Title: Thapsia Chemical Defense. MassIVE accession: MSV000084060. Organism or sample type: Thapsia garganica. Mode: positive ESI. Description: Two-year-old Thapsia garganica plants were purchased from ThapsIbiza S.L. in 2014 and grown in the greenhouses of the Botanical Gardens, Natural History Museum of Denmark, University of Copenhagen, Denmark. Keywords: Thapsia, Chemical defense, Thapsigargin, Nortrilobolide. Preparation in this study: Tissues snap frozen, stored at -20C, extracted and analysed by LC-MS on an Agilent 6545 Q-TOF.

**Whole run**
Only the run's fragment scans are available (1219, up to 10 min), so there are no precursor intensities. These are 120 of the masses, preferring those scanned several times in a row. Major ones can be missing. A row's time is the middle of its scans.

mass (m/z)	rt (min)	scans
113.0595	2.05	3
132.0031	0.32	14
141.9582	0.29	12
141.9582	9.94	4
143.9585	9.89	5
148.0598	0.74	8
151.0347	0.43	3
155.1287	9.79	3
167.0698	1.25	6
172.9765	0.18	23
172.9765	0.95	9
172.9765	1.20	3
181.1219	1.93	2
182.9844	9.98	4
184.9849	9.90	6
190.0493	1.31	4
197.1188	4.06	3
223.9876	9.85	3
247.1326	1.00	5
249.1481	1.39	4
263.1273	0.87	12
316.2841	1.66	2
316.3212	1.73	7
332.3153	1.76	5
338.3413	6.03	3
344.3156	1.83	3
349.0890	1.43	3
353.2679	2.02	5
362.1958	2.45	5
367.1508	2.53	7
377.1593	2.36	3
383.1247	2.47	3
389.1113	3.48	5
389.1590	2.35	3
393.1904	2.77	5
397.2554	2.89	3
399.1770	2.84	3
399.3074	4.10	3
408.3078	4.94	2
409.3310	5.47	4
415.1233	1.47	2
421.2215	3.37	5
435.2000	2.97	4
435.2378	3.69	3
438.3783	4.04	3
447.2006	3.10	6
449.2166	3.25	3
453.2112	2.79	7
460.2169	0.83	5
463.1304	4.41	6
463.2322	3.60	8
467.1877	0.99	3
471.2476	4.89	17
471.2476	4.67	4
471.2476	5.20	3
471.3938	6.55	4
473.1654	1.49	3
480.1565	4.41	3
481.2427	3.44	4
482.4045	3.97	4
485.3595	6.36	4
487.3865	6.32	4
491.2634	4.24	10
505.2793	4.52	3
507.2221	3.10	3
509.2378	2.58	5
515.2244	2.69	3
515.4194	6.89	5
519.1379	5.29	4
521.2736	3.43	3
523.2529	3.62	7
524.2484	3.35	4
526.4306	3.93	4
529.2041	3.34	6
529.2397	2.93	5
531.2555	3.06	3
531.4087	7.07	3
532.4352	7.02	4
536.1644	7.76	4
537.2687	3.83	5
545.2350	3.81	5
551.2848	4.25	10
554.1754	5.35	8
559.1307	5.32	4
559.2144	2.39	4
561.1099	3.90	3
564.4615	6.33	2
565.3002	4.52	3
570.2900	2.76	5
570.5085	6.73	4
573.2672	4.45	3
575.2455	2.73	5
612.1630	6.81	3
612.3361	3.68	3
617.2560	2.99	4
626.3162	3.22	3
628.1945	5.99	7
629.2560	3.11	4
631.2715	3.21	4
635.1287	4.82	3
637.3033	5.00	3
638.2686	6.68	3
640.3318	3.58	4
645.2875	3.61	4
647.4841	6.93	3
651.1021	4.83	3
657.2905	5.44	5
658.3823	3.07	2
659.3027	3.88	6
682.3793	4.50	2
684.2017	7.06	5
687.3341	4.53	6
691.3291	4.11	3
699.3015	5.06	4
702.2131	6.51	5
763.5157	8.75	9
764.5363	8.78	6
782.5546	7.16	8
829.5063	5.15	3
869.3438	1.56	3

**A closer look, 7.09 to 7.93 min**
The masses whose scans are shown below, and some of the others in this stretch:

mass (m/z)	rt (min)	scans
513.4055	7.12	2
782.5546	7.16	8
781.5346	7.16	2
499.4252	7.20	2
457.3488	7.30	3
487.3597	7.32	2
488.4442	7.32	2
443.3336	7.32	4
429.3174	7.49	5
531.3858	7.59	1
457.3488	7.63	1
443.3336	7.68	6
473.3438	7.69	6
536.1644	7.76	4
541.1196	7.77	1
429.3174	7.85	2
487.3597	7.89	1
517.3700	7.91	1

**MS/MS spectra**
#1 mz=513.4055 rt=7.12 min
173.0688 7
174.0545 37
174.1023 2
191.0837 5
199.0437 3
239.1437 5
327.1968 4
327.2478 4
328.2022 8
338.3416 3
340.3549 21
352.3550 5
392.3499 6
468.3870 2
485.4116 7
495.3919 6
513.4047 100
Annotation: Composition C32H53N2O3+; not identified further. A better scan would help confirm this.
Assigned peaks: m/z 513.4047 C32H53N2O3+ precursor; m/z 495.3919 C32H51N2O2+ (loss of H2O); m/z 485.4116 C31H53N2O2+ (loss of CO); m/z 392.3499 C25H46NO2+; m/z 352.3550 C23H46NO+; m/z 340.3549 C22H46NO+; m/z 338.3416 C22H44NO+; m/z 328.2022 C21H28O3+•; m/z 327.1968 C21H27O3+; m/z 239.1437 C17H19O+; m/z 191.0837 C15H11+; m/z 174.0545 C10H8NO2+

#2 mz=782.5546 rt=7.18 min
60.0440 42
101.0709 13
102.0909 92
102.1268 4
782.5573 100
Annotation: Fragments with one fitting formula: 101.0709 C4H9N2O+, 60.0440 C2H6NO+.

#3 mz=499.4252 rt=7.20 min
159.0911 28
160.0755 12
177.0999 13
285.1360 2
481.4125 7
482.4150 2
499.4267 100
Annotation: Likely N-behenoyl-5-hydroxytryptamide, CCCCCCCCCCCCCCCCCCCCCC(=O)NCCc1c[nH]c2ccc(O)cc12 or a close isomer (C32H54N2O2, [M+H]+).
Assigned peaks: m/z 499.4267 C32H55N2O2+ precursor; m/z 481.4125 C32H53N2O+ (loss of H2O); m/z 160.0755 C10H10NO+; m/z 159.0911 C10H11N2+

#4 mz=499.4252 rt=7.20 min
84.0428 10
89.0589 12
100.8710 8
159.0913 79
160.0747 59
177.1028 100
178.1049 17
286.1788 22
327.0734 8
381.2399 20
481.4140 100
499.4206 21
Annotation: Likely N-behenoyl-5-hydroxytryptamide, CCCCCCCCCCCCCCCCCCCCCC(=O)NCCc1c[nH]c2ccc(O)cc12 or a close isomer (C32H54N2O2, [M+H]+). Class: Indoles and derivatives.
Assigned peaks: m/z 499.4206 C32H55N2O2+ precursor; m/z 481.4140 C32H53N2O+ (loss of H2O); m/z 286.1788 C18H24NO2+; m/z 177.1028 C10H13N2O+; m/z 160.0747 C10H10NO+; m/z 159.0913 C10H11N2+

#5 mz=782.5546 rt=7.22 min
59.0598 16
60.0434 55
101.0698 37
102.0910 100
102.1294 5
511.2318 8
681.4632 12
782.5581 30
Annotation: Fragments with one fitting formula: 101.0698 C4H9N2O+, 60.0434 C2H6NO+, 59.0598 C2H7N2+.

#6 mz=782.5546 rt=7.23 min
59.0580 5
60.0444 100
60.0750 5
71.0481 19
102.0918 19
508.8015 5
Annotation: Fragments with one fitting formula: 102.0918 C5H12NO+, 60.0444 C2H6NO+.

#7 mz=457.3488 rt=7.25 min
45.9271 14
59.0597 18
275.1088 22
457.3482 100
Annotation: Best ion formula, uncertain: C24H50NaO6+. A better scan would help confirm this.

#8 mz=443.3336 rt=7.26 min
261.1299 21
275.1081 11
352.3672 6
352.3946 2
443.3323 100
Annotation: Best ion formula, uncertain: C23H48NaO6+.
Assigned peaks: m/z 443.3323 C23H48NaO6+ precursor; m/z 261.1299 C10H22NaO6+
Candidates for C23H48O6 [M+Na]+, with the chance of each: 2-[2-[2-[2-(2-tridecoxyethoxy)ethoxy]ethoxy]ethoxy]ethanol, CCCCCCCCCCCCCOCCOCCOCCOCCOCCO: 0.28; none of these: 0.72

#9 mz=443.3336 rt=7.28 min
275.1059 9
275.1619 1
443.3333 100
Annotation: Best ion formula, uncertain: C23H48NaO6+. A better scan would help confirm this.

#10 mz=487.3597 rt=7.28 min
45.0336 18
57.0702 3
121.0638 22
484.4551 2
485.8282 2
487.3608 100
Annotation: Best ion formula, uncertain: C25H52NaO7+. A better scan would help confirm this.
Assigned peaks: m/z 487.3608 C25H52NaO7+ precursor; m/z 121.0638 C8H9O+; m/z 57.0702 C4H9+; m/z 45.0336 C2H5O+
Candidates for C25H52O7 [M+Na]+, with the chance of each: CCCCCCCCCCCCCOCCOCCOCCOCCOCCOCCO: 0.27; CC(C)CCCCCCCCCCOCCOCCOCCOCCOCCOCCO: 0.03; none of these: 0.70

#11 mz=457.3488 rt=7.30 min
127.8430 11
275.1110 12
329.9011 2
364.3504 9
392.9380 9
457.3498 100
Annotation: Best ion formula, uncertain: C24H50NaO6+. A better scan would help confirm this.

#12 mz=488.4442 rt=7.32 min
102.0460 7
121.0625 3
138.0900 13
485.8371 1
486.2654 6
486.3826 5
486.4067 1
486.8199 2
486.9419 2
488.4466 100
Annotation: [M+H]+ of C32H57NO2; a weak lead is N-Tetracosanoyltyramine, CCCCCCCCCCCCCCCCCCCCCCCC(=O)NCCc1ccc(O)cc1 or something close to it. Class: Phenols. A better scan would help confirm this.
Assigned peaks: m/z 488.4466 C32H58NO2+ precursor; m/z 138.0900 C8H12NO+; m/z 102.0460 C8H6+•

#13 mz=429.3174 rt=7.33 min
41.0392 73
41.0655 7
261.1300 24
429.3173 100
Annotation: [M+Na]+ of C22H46O6; a weak lead is Laureth-5, CCCCCCCCCCCCOCCOCCOCCOCCOCCO or something close to it.
Assigned peaks: m/z 429.3173 C22H46NaO6+ precursor; m/z 261.1300 C10H22NaO6+; m/z 41.0392 C3H5+
Candidates for C22H46O6 [M+Na]+, with the chance of each: Laureth-5, CCCCCCCCCCCCOCCOCCOCCOCCOCCO: 0.46; none of these: 0.54

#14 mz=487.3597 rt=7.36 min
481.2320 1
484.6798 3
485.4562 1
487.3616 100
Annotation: Best ion formula, uncertain: C25H52NaO7+. A better scan would help confirm this.

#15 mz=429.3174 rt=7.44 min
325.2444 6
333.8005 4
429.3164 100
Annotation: Best ion formula, uncertain: C22H46NaO6+. A better scan would help confirm this.

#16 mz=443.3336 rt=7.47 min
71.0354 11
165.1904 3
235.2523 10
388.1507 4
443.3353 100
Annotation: Best ion formula, uncertain: C23H48NaO6+. A better scan would help confirm this.

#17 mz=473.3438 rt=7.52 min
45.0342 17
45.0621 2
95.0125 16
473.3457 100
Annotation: [M+Na]+ of C24H50O7; a weak lead is Hexaethylene glycol monododecyl ether, CCCCCCCCCCCCOCCOCCOCCOCCOCCOCCO or something close to it. A better scan would help confirm this.
Assigned peaks: m/z 473.3457 C24H50NaO7+ precursor; m/z 95.0125 C5H3O2+; m/z 45.0342 C2H5O+

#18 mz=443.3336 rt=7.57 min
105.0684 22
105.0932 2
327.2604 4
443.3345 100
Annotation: Best ion formula, uncertain: C23H48NaO6+. A better scan would help confirm this.
Candidates for C23H48O6 [M+Na]+, with the chance of each: 2-[2-[2-[2-(2-tridecoxyethoxy)ethoxy]ethoxy]ethoxy]ethanol, CCCCCCCCCCCCCOCCOCCOCCOCCOCCO: 0.11; CC(C)CCCCCCCCCCOCCOCCOCCOCCOCCO: 0.03; none of these: 0.86

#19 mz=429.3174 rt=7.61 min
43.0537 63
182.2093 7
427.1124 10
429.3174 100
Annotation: Ion C22H46NaO6+, likely [M+Na]+ of C22H46O6; structure open. A better scan would help confirm this.
Assigned peaks: m/z 429.3174 C22H46NaO6+ precursor; m/z 43.0537 C3H7+
Candidates for C22H46O6 [M+Na]+, with the chance of each: Laureth-5, CCCCCCCCCCCCOCCOCCOCCOCCOCCO: 0.16; CCCCCCCCCCC(C)OCCOCCOCCOCCOCCO: 0.07; CCCCCCCCC(C)CCOCCOCCOCCOCCOCCO: 0.03; none of these: 0.74

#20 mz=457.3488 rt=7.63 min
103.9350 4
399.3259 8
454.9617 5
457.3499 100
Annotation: Best ion formula, uncertain: C24H50NaO6+. A better scan would help confirm this.

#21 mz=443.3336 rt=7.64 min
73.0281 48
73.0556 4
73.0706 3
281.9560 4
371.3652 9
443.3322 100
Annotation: Best ion formula, uncertain: C23H48NaO6+. A better scan would help confirm this.
Assigned peaks: m/z 443.3322 C23H48NaO6+ precursor; m/z 73.0281 C3H5O2+
Candidates for C23H48O6 [M+Na]+, with the chance of each: 2-[2-[2-[2-(2-tridecoxyethoxy)ethoxy]ethoxy]ethoxy]ethanol, CCCCCCCCCCCCCOCCOCCOCCOCCOCCO: 0.18; none of these: 0.82

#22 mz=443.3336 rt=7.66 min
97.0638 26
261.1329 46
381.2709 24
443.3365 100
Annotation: Best ion formula, uncertain: C23H48NaO6+. A better scan would help confirm this.

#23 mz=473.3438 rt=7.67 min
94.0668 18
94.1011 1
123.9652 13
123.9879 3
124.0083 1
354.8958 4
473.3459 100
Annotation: Best ion formula, uncertain: C24H50NaO7+. A better scan would help confirm this.

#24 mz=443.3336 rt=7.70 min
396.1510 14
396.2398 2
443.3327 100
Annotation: Best ion formula, uncertain: C23H48NaO6+. A better scan would help confirm this.

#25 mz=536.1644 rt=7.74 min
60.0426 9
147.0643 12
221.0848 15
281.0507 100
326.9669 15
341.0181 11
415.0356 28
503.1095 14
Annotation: Likely siloxane background ion.

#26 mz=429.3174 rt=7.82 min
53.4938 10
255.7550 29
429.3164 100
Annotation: Composition C22H46NaO6+; not identified further. A better scan would help confirm this.

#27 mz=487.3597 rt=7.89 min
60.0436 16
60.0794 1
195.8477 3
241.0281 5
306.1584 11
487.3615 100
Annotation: Best ion formula, uncertain: C25H52NaO7+. A better scan would help confirm this.

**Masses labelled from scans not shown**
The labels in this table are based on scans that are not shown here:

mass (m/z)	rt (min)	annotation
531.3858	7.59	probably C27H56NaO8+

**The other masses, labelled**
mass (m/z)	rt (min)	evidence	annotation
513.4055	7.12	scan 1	probably C32H53N2O3+
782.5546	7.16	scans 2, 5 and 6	not assigned
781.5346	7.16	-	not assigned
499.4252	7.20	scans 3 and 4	likely N-behenoyl-5-hydroxytryptamide or an isomer, C32H54N2O2 [M+H]+
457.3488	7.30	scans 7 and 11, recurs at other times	tentatively C24H50NaO6+ (perhaps background, or a peak's tail)
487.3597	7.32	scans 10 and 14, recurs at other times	tentatively C25H52NaO7+ (perhaps background, or a peak's tail)
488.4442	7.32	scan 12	tentatively N-Tetracosanoyltyramine or an isomer, C32H57NO2 [M+H]+
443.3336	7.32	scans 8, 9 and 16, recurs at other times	tentatively C23H48NaO6+ (perhaps background, or a peak's tail)
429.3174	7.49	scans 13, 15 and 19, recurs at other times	tentatively Laureth-5 or an isomer, C22H46O6 [M+Na]+, usually a lab contaminant (perhaps background, or a peak's tail)
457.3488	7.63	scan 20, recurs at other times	tentatively C24H50NaO6+ (perhaps background, or a peak's tail)
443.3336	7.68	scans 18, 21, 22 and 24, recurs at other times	tentatively C23H48NaO6+ (perhaps background, or a peak's tail)
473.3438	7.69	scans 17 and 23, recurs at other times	tentatively Hexaethylene glycol monododecyl ether or an isomer, C24H50O7 [M+Na]+, usually a lab contaminant (perhaps background, or a peak's tail)
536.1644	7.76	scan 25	probably a siloxane background ion
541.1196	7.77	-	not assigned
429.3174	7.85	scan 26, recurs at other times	probably C22H46NaO6+ (perhaps background, or a peak's tail)
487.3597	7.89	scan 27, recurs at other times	tentatively C25H52NaO7+ (perhaps background, or a peak's tail)
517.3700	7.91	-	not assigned